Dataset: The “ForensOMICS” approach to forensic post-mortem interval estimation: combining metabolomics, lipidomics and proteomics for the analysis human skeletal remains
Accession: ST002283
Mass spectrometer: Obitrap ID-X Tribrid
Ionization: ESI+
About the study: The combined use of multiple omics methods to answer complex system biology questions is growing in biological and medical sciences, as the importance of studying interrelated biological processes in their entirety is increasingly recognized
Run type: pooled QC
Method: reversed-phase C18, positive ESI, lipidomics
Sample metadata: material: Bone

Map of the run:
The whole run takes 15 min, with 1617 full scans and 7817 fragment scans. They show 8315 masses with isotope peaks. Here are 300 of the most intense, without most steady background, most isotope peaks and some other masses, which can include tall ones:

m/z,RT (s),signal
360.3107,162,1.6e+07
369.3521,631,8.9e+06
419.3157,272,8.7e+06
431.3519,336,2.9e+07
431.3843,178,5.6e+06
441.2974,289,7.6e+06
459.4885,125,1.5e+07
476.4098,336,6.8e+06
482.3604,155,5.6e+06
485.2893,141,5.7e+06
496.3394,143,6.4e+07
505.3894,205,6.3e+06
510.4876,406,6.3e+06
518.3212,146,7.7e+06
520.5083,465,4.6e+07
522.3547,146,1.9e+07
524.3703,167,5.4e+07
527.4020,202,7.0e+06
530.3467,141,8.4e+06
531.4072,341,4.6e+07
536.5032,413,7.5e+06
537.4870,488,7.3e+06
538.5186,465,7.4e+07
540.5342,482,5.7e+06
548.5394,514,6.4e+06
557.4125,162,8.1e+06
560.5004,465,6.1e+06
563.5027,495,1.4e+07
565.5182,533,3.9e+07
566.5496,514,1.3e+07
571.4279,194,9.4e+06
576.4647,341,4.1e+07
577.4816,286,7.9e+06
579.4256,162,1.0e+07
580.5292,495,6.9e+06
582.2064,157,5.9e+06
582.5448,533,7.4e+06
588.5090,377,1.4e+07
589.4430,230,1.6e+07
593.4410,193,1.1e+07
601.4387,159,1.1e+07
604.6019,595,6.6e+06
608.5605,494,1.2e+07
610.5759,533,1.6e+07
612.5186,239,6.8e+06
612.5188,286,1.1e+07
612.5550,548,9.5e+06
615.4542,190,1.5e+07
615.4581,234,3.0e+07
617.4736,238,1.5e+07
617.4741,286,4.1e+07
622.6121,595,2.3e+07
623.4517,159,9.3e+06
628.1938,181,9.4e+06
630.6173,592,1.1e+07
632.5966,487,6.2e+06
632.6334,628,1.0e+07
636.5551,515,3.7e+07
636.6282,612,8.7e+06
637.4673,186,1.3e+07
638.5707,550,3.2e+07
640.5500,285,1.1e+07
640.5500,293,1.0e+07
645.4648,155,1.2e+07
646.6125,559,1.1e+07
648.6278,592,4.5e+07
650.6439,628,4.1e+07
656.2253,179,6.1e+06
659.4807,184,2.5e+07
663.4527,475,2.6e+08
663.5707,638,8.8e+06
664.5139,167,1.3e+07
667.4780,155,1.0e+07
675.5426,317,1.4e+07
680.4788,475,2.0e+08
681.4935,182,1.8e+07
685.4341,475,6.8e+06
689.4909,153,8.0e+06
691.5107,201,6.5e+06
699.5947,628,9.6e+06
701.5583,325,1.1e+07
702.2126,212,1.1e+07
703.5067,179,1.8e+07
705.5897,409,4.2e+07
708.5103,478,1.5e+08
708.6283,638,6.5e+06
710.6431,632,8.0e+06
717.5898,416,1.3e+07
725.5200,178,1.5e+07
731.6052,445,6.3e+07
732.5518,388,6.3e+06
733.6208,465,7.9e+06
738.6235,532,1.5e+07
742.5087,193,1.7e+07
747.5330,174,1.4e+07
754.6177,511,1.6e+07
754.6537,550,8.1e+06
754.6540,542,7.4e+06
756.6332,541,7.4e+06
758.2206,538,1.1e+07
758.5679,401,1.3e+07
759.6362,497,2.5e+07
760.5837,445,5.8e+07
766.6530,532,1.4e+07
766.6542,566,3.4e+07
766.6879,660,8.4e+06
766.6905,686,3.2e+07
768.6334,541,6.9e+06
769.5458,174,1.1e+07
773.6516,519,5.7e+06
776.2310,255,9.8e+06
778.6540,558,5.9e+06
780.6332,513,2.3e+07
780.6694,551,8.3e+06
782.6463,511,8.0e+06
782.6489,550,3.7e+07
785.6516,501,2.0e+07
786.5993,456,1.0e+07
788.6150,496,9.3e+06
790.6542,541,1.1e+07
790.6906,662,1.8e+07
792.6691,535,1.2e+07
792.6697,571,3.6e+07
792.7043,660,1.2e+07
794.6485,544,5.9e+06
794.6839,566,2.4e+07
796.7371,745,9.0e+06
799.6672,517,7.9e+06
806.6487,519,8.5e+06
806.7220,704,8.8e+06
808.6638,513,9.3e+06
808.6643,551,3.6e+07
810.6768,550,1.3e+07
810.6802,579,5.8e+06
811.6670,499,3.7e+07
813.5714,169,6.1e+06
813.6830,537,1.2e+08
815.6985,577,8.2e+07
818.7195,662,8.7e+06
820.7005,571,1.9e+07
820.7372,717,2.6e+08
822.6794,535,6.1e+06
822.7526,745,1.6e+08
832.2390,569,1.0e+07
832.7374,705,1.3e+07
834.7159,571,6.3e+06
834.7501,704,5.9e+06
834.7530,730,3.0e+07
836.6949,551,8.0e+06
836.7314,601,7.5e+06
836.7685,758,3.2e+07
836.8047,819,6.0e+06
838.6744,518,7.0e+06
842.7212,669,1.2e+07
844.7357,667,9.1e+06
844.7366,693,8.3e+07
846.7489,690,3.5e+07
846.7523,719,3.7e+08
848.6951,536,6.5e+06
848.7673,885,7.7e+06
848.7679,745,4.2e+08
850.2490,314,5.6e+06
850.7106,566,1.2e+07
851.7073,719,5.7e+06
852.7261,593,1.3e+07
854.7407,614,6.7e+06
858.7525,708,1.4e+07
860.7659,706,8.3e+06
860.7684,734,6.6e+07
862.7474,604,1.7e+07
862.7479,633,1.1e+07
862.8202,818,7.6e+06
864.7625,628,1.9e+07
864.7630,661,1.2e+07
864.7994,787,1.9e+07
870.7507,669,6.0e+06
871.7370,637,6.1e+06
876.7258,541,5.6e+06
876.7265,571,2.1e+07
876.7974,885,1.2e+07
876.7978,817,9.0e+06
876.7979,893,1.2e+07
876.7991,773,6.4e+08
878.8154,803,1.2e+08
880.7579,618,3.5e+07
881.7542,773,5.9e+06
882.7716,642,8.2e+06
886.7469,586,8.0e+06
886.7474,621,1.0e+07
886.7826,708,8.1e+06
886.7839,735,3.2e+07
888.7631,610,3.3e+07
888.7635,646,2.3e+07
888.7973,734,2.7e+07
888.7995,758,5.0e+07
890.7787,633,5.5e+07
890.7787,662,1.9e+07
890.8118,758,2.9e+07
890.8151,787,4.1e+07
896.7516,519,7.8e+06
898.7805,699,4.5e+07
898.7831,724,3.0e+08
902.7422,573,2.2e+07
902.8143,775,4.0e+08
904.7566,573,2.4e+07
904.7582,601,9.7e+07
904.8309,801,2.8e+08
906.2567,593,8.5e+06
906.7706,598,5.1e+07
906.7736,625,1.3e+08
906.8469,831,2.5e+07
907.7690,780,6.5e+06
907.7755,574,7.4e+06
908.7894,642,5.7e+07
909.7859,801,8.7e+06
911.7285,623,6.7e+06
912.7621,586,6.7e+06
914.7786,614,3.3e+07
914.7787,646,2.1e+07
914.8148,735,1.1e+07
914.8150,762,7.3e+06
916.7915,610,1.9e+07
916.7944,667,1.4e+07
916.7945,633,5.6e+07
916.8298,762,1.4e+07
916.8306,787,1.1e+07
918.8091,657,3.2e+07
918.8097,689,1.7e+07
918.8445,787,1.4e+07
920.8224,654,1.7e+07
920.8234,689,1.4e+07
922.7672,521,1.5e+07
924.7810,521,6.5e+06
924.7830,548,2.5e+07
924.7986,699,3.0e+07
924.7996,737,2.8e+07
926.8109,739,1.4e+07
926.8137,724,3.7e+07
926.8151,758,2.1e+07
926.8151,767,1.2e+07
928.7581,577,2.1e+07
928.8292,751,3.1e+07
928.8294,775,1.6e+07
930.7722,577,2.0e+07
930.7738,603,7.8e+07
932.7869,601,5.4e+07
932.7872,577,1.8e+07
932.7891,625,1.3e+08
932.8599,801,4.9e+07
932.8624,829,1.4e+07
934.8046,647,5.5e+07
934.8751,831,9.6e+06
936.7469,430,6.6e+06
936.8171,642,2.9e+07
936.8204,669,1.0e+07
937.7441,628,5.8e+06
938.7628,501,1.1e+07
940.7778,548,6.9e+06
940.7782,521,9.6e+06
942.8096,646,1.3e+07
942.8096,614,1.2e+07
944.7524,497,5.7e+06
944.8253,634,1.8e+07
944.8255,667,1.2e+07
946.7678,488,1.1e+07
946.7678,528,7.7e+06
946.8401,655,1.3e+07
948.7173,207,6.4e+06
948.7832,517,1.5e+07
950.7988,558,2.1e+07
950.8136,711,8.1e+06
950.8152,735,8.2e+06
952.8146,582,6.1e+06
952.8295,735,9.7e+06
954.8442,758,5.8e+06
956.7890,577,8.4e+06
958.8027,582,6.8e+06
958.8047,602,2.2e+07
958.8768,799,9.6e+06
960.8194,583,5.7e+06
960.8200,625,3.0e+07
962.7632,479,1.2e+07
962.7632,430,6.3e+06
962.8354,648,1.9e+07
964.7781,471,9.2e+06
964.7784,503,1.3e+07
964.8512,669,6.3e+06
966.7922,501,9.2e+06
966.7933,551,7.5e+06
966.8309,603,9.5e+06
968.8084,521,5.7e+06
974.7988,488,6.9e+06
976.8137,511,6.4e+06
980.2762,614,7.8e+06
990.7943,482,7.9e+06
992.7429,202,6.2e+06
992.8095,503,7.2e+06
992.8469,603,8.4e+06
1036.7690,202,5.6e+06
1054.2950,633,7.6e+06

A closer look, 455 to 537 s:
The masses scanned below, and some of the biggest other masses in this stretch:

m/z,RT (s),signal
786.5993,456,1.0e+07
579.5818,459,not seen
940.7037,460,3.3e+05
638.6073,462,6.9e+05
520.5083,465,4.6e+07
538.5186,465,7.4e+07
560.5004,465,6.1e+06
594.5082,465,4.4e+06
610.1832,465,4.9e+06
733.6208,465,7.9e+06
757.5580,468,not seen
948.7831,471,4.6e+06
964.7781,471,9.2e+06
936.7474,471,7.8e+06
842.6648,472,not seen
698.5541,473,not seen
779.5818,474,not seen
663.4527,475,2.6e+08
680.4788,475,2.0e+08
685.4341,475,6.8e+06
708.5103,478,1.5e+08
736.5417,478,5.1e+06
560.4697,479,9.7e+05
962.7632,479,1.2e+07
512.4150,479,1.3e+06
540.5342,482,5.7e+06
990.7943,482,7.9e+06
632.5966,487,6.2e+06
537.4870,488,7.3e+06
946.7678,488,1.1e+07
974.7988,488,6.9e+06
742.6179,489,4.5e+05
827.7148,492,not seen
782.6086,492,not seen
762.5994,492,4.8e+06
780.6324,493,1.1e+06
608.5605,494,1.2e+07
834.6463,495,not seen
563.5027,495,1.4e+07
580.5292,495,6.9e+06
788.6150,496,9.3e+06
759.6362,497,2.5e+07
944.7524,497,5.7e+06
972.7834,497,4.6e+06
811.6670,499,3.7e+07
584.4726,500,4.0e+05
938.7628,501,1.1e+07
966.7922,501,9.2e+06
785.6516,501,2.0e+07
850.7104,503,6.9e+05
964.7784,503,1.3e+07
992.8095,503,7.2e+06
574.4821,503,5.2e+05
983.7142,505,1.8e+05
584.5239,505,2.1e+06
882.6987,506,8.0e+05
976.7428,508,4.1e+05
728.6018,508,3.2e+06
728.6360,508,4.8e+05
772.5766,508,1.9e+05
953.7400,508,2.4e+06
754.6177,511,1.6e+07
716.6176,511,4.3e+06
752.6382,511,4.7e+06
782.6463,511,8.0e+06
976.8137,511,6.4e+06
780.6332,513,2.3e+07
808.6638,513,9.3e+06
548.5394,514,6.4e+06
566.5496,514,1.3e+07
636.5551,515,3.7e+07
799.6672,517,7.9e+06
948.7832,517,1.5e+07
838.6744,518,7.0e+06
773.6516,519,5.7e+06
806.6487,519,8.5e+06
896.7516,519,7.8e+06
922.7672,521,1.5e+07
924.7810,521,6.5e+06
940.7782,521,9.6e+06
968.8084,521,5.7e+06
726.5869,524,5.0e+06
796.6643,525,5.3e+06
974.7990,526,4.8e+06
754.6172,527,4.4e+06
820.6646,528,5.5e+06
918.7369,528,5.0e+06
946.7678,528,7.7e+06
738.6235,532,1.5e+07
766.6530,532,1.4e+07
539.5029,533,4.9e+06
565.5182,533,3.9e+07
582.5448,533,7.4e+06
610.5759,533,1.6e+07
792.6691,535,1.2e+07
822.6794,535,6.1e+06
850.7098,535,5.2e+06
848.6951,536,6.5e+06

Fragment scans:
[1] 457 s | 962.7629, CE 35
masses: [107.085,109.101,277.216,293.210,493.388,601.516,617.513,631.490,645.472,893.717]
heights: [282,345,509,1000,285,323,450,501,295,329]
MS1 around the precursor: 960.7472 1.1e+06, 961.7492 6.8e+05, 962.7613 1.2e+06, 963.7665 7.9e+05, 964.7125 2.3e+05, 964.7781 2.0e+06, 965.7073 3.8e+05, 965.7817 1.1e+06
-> Small ions: 109.101 C8H13+, 107.085 C8H11+. No confident formula. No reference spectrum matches.

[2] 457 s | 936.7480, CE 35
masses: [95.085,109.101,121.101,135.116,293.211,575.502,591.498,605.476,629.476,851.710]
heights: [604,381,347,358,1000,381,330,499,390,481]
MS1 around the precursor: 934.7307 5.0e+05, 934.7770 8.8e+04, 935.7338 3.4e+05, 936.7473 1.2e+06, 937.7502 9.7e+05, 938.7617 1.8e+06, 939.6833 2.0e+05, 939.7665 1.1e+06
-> Small ions: 135.116 C10H15+, 121.101 C9H13+, 109.101 C8H13+, 95.085 C7H11+. No confident formula. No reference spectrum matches.

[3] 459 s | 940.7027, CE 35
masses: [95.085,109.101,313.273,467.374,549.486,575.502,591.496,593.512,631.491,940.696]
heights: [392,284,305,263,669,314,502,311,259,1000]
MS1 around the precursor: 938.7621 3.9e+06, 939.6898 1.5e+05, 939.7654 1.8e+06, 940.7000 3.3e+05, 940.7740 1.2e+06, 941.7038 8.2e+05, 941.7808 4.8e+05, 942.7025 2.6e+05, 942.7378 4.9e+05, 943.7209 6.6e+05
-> Small ions: 109.101 C8H13+, 95.085 C7H11+. No confident formula. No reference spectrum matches. The spectrum may be mixed.

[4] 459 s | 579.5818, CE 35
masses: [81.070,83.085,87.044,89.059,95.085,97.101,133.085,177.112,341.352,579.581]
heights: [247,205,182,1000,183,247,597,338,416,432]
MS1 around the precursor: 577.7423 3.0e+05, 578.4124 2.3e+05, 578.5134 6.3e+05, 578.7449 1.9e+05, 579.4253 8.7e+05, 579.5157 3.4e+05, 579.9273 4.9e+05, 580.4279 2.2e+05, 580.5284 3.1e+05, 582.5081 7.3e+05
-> C37H75N2O2+; most likely C37H74N2O2 as [M+H]+. No structure assigned.
Fragment ions:
  m/z 81.070 C6H9+
  m/z 83.085 C6H11+
  m/z 87.044 C4H7O2+
  m/z 95.085 C7H11+
  m/z 97.101 C7H13+
  m/z 341.352 C21H45N2O+
  m/z 579.581 C37H75N2O2+ (precursor)
Structure candidates for C37H74N2O2 [M+H]+, most likely first:
  CCCCCCCCCCCCCCCC(=O)NCCCCCNC(=O)CCCCCCCCCCCCCCC (in silico), p=0.18
  other, p=0.82

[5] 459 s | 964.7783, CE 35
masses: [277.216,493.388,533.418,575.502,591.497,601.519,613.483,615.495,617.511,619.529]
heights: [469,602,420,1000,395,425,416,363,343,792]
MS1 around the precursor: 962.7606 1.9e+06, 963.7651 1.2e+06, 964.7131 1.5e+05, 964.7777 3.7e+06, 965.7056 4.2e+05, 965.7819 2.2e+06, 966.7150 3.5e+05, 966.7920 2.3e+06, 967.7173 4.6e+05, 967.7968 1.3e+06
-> No confident formula. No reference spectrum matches.

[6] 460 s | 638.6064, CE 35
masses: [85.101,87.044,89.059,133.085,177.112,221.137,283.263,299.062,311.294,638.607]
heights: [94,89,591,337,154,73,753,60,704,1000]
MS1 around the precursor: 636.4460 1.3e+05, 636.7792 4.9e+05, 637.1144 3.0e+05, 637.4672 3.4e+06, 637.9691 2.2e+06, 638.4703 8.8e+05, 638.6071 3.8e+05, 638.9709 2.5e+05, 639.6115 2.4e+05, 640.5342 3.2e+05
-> Ion formula C40H80NO4+; adduct and structure open. This scan alone may not settle the call. The spectrum may be mixed.
Fragment ions:
  m/z 85.101 C6H13+
  m/z 87.044 C4H7O2+
  m/z 283.263 C18H35O2+
  m/z 311.294 C20H39O2+
  m/z 638.607 C40H80NO4+ (precursor)

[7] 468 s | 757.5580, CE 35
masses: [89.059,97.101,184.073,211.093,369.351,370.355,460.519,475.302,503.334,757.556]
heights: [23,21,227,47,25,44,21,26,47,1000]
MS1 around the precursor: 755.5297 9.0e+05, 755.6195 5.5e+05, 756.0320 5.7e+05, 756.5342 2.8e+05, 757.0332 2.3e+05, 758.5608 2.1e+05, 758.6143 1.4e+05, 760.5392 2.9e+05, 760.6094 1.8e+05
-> Small ions: 97.101 C7H13+, 89.059 C4H9O2+. Formula candidates: C44H78NaO8+, score 0.17. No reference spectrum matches.

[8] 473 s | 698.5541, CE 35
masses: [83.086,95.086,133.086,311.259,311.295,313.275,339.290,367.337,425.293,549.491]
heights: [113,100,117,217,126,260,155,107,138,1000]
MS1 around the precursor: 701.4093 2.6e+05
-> Tentative composition C40H76NO8+.
Fragment ions:
  m/z 83.086 C6H11+
  m/z 95.086 C7H11+
  m/z 311.259 C22H33N+•
  m/z 313.275 C22H35N+•
  m/z 339.290 C24H37N+•
  m/z 549.491 C38H63NO+•

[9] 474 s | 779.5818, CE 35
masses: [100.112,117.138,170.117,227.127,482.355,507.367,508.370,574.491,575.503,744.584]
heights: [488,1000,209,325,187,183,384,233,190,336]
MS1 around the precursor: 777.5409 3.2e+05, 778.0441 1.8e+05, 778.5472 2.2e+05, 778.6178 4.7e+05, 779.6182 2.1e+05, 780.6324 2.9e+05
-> Small ions: 170.117 C9H16NO2+, 117.138 C6H17N2+, 100.112 C6H14N+. No confident formula. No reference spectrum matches.

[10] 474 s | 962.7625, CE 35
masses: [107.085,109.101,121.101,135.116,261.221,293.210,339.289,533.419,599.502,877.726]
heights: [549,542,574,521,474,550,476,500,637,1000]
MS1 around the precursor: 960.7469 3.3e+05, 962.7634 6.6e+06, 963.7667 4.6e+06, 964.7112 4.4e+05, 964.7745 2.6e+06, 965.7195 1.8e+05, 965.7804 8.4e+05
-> Small ions: 135.116 C10H15+, 121.101 C9H13+, 109.101 C8H13+, 107.085 C8H11+. No confident formula. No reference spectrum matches.

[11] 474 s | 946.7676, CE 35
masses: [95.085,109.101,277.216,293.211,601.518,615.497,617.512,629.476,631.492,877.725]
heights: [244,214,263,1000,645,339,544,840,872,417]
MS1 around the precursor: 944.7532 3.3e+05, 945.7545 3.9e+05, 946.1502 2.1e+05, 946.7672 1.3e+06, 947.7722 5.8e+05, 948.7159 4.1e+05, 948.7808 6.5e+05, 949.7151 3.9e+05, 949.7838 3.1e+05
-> Tentative composition C57H104NO9+.
Fragment ions:
  m/z 95.085 C7H11+
  m/z 109.101 C8H13+
  m/z 277.216 C18H29O2+
  m/z 293.211 C18H29O3+
  m/z 601.518 C39H69O4+
  m/z 615.497 C39H67O5+
  m/z 617.512 C39H69O5+
  m/z 629.476 C39H65O6+
  m/z 631.492 C39H67O6+

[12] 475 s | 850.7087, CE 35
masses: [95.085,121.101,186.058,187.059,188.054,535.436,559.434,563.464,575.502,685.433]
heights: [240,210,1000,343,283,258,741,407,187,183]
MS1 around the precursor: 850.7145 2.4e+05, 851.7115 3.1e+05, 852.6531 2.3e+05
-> Small ions: 121.101 C9H13+, 95.085 C7H11+. No confident formula. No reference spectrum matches.

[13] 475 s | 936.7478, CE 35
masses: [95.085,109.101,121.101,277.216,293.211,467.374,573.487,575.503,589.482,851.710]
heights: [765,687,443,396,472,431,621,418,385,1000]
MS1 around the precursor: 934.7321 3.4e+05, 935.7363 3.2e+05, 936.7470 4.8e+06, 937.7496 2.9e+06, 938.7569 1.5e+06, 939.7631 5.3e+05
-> Small ions: 121.101 C9H13+, 109.101 C8H13+, 95.085 C7H11+. No confident formula. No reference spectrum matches.

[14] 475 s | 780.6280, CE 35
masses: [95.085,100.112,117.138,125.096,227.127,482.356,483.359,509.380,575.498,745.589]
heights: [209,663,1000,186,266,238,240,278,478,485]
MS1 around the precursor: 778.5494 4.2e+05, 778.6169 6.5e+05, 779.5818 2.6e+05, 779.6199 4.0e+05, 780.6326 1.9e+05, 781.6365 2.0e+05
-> Precursor loses H2O + NH3 to 745.589. Small ions: 125.096 C8H13O+, 117.138 C6H17N2+, 100.112 C6H14N+, 95.085 C7H11+. No confident formula. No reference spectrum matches.

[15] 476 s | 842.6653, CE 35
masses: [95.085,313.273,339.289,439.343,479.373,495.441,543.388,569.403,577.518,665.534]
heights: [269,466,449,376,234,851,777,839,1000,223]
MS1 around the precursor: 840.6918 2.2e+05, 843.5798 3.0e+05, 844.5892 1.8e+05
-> Small ions: 95.085 C7H11+. No confident formula. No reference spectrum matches.

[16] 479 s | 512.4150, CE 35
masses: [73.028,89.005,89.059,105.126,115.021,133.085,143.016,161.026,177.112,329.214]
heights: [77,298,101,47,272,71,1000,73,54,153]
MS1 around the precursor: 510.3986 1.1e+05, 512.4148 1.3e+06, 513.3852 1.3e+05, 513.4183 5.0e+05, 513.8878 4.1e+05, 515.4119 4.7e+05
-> Small ions: 133.085 C6H13O3+, 89.059 C4H9O2+, 73.028 C3H5O2+. No confident formula. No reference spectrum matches.

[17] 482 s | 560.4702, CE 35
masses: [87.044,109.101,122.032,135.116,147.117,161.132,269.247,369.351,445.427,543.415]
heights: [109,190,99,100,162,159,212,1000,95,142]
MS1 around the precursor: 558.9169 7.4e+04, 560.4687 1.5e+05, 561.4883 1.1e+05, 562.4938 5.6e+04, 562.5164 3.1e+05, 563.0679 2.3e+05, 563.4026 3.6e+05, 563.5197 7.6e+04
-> Small ions: 161.132 C12H17+, 147.117 C11H15+, 135.116 C10H15+, 109.101 C8H13+, 87.044 C4H7O2+. No confident formula. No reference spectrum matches.

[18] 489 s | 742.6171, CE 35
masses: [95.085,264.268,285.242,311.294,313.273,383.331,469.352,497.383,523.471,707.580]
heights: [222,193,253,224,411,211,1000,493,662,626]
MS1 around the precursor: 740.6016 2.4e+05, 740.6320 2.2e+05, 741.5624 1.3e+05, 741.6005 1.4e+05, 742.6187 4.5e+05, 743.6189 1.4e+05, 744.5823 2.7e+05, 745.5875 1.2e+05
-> C43H84NO8+; most likely C43H80O8 as [M+NH4]+. No structure assigned. Class: Glycerolipids.
Fragment ions:
  m/z 95.085 C7H11+
  m/z 264.268 C18H34N+
  m/z 285.242 C17H33O3+
  m/z 311.294 C20H39O2+
  m/z 313.273 C19H37O3+
  m/z 469.352 C27H49O6+
  m/z 497.383 C29H53O6+
  m/z 523.471 C33H63O4+
  m/z 707.580 C43H79O7+ (loss of H2O + NH3)

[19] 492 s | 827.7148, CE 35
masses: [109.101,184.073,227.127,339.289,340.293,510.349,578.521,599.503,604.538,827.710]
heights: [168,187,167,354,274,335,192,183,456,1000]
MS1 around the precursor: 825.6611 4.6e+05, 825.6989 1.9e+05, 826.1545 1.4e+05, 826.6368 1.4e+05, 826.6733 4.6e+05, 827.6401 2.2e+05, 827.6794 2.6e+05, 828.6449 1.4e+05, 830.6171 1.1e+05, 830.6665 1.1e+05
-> Small ions: 109.101 C8H13+. No confident formula. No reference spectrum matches.

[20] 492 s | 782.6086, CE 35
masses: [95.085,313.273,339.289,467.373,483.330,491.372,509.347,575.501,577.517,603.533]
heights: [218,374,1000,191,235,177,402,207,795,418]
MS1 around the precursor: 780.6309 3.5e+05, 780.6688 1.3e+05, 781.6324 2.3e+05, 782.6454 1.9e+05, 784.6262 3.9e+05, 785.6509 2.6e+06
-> Small ions: 95.085 C7H11+. No confident formula. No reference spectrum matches.

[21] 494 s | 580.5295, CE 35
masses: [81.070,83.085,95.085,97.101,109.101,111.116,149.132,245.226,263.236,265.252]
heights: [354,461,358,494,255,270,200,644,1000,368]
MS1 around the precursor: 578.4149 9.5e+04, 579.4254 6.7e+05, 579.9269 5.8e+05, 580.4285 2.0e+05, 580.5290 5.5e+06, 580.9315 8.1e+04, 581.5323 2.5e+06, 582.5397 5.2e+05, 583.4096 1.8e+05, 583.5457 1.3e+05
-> C36H70NO4+; most likely C36H66O4 as [M+NH4]+. No structure assigned. Class: Fatty Acyls.
Fragment ions:
  m/z 81.070 C6H9+
  m/z 83.085 C6H11+
  m/z 95.085 C7H11+
  m/z 97.101 C7H13+
  m/z 109.101 C8H13+
  m/z 111.116 C8H15+
  m/z 149.132 C11H17+
  m/z 245.226 C18H29+
  m/z 263.236 C18H31O+
  m/z 265.252 C18H33O+
Structure candidates for C36H66O4 [M+NH4]+, most likely first:
  Ricinoleic acid-C18:1, CCCCCCCCC=CCCCCCCCC(=O)OC(CC=CCCCCCCCC(=O)O)CCCCCC, p=0.08
  FAHFA 36:2, CCCCCCCCC=CCCCCCCCC(=O)OC(C=CCCCCCCCC)CCCCCCC(=O)O, p=0.04
  other, p=0.88

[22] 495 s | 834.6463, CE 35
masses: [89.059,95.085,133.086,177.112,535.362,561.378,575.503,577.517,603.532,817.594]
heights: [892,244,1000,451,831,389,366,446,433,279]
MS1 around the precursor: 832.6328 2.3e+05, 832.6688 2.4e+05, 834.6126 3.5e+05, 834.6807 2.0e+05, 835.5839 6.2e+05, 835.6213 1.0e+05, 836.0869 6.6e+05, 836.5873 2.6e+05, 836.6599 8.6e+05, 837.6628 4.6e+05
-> Small ions: 133.086 C6H13O3+, 95.085 C7H11+, 89.059 C4H9O2+. No confident formula. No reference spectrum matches.

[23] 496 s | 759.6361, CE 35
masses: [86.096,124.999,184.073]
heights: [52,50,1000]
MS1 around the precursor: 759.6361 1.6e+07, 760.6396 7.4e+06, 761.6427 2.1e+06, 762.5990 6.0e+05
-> C43H88N2O6P+; most likely C43H87N2O6P as [M+H]+. No structure assigned. Class: Sphingolipids.
Fragment ions:
  m/z 86.096 C5H12N+
  m/z 124.999 C2H6O4P+
  m/z 184.073 C5H15NO4P+

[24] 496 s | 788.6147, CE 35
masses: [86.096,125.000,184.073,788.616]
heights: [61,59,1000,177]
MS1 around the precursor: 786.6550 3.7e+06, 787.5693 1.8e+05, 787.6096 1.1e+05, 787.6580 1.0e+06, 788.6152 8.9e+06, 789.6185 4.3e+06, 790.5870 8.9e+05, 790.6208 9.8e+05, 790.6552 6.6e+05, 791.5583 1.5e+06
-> [M+H]+ of PC 36:1, C44H86NO8P.
Fragment ions:
  m/z 86.096 C5H12N+
  m/z 125.000 C2H6O4P+
  m/z 184.073 C5H15NO4P+
  m/z 788.616 C44H87NO8P+ (precursor)

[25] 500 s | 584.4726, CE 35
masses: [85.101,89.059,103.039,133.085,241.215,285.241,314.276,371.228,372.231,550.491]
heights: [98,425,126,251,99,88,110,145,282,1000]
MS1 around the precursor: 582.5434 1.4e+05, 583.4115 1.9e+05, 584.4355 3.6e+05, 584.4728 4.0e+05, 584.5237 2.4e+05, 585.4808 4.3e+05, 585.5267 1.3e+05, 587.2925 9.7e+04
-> Small ions: 133.085 C6H13O3+, 103.039 C4H7O3+, 89.059 C4H9O2+, 85.101 C6H13+. No confident formula. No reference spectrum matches. The spectrum may be mixed.

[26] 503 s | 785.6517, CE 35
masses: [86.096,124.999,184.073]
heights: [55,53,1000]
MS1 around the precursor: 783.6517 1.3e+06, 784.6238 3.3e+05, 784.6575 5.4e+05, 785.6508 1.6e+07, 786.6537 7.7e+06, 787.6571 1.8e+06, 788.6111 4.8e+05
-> [M+H]+ of SM 40:2;O2, C45H89N2O6P.
Fragment ions:
  m/z 86.096 C5H12N+
  m/z 124.999 C2H6O4P+
  m/z 184.073 C5H15NO4P+

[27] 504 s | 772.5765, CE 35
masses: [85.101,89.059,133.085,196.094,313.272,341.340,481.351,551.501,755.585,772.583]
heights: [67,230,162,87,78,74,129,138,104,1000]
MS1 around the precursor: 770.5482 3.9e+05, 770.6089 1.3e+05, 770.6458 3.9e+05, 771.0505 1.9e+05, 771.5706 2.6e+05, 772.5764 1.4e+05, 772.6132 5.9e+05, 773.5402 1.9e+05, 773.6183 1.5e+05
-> Small ions: 133.085 C6H13O3+, 89.059 C4H9O2+, 85.101 C6H13+. No confident formula. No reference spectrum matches. The spectrum may be mixed.

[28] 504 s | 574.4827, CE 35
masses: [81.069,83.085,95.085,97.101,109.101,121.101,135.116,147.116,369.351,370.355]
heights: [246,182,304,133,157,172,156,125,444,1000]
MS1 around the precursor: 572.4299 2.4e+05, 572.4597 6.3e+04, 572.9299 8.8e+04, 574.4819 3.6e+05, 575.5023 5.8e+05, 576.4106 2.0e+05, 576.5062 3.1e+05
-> Small ions: 147.116 C11H15+, 135.116 C10H15+, 121.101 C9H13+, 109.101 C8H13+, 97.101 C7H13+, 95.085 C7H11+, 83.085 C6H11+, 81.069 C6H9+. No confident formula. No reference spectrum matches.

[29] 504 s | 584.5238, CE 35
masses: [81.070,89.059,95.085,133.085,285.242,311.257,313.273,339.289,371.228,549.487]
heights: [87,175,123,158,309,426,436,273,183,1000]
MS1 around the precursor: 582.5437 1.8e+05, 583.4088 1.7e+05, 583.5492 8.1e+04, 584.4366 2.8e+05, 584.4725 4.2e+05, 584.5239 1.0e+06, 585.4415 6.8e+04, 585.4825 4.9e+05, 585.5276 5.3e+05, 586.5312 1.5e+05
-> Fragments are those of a diacylglycerol. Mass fits DG 32:1, C35H66O5, as [M+NH4]+. Only the total of carbons and double bonds is known.
Fragment ions:
  m/z 81.070 C6H9+
  m/z 95.085 C7H11+
  m/z 285.242 C17H33O3+
  m/z 311.257 C19H35O3+
  m/z 313.273 C19H37O3+
  m/z 339.289 C21H39O3+
  m/z 549.487 C35H65O4+ (loss of H2O + NH3)

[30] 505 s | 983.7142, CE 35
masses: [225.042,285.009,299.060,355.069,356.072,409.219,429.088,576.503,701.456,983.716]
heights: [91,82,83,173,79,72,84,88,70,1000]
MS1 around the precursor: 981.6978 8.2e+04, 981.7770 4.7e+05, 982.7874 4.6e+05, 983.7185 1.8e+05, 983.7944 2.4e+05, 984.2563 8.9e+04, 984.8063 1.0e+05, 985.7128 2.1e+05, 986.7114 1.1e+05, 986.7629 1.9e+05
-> No confident formula. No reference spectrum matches. The spectrum may be mixed.

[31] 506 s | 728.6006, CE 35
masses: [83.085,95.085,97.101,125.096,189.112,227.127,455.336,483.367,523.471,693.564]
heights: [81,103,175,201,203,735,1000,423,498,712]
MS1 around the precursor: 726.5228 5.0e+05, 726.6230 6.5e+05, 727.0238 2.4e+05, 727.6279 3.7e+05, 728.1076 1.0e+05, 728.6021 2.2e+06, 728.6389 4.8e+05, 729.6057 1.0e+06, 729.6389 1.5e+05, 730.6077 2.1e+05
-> Tentative composition C42H82NO8+.
Fragment ions:
  m/z 83.085 C6H11+
  m/z 95.085 C7H11+
  m/z 97.101 C7H13+
  m/z 125.096 C8H13O+
  m/z 189.112 C9H17O4+
  m/z 227.127 C12H19O4+
  m/z 455.336 C26H47O6+
  m/z 483.367 C28H51O6+
  m/z 523.471 C33H63O4+
  m/z 693.564 C42H77O7+ (loss of H2O + NH3)

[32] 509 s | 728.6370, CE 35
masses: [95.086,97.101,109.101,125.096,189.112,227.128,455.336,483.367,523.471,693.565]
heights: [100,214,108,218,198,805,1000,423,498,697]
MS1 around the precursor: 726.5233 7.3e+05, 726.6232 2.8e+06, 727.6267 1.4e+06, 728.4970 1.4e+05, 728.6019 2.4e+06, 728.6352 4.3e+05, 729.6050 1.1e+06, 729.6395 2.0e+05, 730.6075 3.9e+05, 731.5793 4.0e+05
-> Tentative composition C43H86NO7+. Much of the strong signal is not assigned to this ion. The spectrum may be mixed.

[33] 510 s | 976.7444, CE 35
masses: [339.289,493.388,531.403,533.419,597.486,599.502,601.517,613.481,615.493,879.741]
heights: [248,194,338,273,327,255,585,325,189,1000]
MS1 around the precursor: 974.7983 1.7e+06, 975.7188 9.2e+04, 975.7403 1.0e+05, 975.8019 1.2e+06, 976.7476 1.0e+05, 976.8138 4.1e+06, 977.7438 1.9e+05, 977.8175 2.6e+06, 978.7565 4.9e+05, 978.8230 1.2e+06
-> No confident formula. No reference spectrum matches. The spectrum may be mixed.

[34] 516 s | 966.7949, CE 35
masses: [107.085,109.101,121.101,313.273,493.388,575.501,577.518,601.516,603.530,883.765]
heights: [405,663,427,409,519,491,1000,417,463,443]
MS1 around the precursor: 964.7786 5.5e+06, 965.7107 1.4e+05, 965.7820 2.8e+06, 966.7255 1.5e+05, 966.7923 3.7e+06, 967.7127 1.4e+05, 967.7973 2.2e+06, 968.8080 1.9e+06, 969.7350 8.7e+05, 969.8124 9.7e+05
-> Small ions: 121.101 C9H13+, 109.101 C8H13+, 107.085 C8H11+. No confident formula. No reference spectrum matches.

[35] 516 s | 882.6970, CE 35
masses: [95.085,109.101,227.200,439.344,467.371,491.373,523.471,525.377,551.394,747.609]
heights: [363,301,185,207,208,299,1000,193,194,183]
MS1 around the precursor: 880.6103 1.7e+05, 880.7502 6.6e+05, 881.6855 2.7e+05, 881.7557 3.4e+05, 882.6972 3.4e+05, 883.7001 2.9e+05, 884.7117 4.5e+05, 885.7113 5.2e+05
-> Small ions: 109.101 C8H13+, 95.085 C7H11+. No confident formula. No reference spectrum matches.

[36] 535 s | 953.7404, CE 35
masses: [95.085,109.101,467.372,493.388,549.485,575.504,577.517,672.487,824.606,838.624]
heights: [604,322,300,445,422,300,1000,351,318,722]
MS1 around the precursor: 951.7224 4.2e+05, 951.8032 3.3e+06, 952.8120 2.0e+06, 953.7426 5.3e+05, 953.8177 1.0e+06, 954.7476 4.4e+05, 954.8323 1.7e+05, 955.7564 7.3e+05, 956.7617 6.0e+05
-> Tentative composition C57H102NaO9+. The spectrum may be mixed.
Fragment ions:
  m/z 95.085 C7H11+
  m/z 109.101 C8H13+
  m/z 467.372 C28H51O5+
  m/z 493.388 C30H53O5+
  m/z 575.504 C37H67O4+
  m/z 577.517 C37H69O4+
  m/z 838.624 C50H87NaO8+•

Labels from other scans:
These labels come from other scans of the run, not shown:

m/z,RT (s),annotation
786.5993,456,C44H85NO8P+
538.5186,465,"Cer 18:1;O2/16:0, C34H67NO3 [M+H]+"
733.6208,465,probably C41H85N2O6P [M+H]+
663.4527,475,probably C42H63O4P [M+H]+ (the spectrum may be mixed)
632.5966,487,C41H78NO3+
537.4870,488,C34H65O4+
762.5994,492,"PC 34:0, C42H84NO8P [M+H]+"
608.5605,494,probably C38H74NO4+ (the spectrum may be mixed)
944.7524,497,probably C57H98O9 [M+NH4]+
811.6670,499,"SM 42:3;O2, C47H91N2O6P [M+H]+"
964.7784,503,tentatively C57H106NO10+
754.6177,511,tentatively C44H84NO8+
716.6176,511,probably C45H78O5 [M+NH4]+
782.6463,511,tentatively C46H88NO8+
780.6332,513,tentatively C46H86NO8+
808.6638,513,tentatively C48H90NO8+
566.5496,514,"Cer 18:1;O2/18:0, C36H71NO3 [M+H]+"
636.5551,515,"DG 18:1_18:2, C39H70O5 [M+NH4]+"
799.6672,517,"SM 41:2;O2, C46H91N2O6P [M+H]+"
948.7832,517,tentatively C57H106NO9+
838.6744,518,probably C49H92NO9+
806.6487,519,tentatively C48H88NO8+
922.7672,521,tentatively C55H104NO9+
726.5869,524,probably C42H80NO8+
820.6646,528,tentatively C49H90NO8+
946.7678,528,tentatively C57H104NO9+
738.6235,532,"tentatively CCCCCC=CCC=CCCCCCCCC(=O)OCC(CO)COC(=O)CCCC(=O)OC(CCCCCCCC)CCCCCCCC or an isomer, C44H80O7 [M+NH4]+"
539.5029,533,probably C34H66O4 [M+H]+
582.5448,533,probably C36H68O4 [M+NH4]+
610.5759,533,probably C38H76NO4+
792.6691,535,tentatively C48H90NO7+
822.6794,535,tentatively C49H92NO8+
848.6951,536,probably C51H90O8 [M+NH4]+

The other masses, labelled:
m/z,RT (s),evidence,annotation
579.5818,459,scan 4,"probably C37H74N2O2 [M+H]+ (not in the survey scan, so doubtful)"
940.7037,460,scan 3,not assigned
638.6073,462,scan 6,probably C40H80NO4+ (the spectrum may be mixed)
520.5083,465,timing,probably [M+H-H2O]+ of the molecule that gives 538.5186 (Cer 18:1;O2/16:0)
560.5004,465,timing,probably [M+Na]+ of the molecule that gives 538.5186 (Cer 18:1;O2/16:0)
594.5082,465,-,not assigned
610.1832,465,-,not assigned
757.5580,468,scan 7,not assigned
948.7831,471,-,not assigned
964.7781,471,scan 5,not assigned
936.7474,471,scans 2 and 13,not assigned
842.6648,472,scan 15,not assigned
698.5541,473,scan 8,"tentatively C40H76NO8+ (not in the survey scan, so doubtful)"
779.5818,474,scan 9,not assigned
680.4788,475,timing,probably [M+NH4]+ of the molecule that gives 663.4527 (C42H63O4P)
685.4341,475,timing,probably [M+Na]+ of the molecule that gives 663.4527 (C42H63O4P)
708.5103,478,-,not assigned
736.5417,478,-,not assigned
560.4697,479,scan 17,not assigned
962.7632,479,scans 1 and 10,not assigned
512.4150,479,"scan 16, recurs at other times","not assigned (perhaps background, or a peak's tail)"
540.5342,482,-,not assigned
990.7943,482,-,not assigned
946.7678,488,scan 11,tentatively C57H104NO9+
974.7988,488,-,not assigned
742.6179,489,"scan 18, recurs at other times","probably C43H80O8 [M+NH4]+ (perhaps background, or a peak's tail)"
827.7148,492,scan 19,not assigned
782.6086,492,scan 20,not assigned
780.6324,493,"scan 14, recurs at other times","not assigned (perhaps background, or a peak's tail)"
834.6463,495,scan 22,not assigned
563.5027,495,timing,probably [M+H]+ of the molecule that gives 580.5292 (C36H66O4)
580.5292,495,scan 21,probably C36H66O4 [M+NH4]+
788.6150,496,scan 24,"PC 36:1, C44H86NO8P [M+H]+"
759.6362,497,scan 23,probably C43H87N2O6P [M+H]+
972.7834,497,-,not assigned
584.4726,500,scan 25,not assigned
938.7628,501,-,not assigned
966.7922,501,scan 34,not assigned
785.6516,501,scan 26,"SM 40:2;O2, C45H89N2O6P [M+H]+"
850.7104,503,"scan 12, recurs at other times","not assigned (perhaps background, or a peak's tail)"
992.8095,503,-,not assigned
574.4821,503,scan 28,not assigned
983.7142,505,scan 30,not assigned
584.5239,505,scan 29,"DG 32:1, C35H66O5 [M+NH4]+"
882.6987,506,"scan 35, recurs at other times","not assigned (perhaps background, or a peak's tail)"
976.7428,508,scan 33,not assigned
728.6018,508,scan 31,tentatively C42H82NO8+
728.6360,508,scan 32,tentatively C43H86NO7+ (the spectrum may be mixed)
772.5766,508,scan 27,not assigned
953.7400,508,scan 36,tentatively C57H102NaO9+ (the spectrum may be mixed)
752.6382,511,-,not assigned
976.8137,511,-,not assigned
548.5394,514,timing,probably [M+H-H2O]+ of the molecule that gives 566.5496 (Cer 18:1;O2/18:0)
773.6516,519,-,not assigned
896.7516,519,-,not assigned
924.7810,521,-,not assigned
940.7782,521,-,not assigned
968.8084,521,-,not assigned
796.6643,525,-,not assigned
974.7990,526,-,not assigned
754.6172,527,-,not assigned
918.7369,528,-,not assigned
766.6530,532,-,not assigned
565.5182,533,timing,probably [M+H]+ of the molecule that gives 582.5448 (C36H68O4)
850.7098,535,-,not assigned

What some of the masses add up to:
- At 465 s, 3 masses probably come from one molecule, Cer 18:1;O2/16:0 (C34H67NO3): 538.5186 [M+H]+, 560.5004 [M+Na]+ and 520.5083 [M+H-H2O]+.
- At 475 s, 3 masses probably come from one molecule, C42H63O4P: 663.4527 [M+H]+, 685.4341 [M+Na]+ and 680.4788 [M+NH4]+.
- At 495 s, 2 masses probably come from one molecule, C36H66O4: 580.5292 [M+NH4]+ and 563.5027 [M+H]+.
- At 514 s, 2 masses probably come from one molecule, Cer 18:1;O2/18:0 (C36H71NO3): 566.5496 [M+H]+ and 548.5394 [M+H-H2O]+.
- At 533 s, 2 masses probably come from one molecule, C36H68O4: 582.5448 [M+NH4]+ and 565.5182 [M+H]+.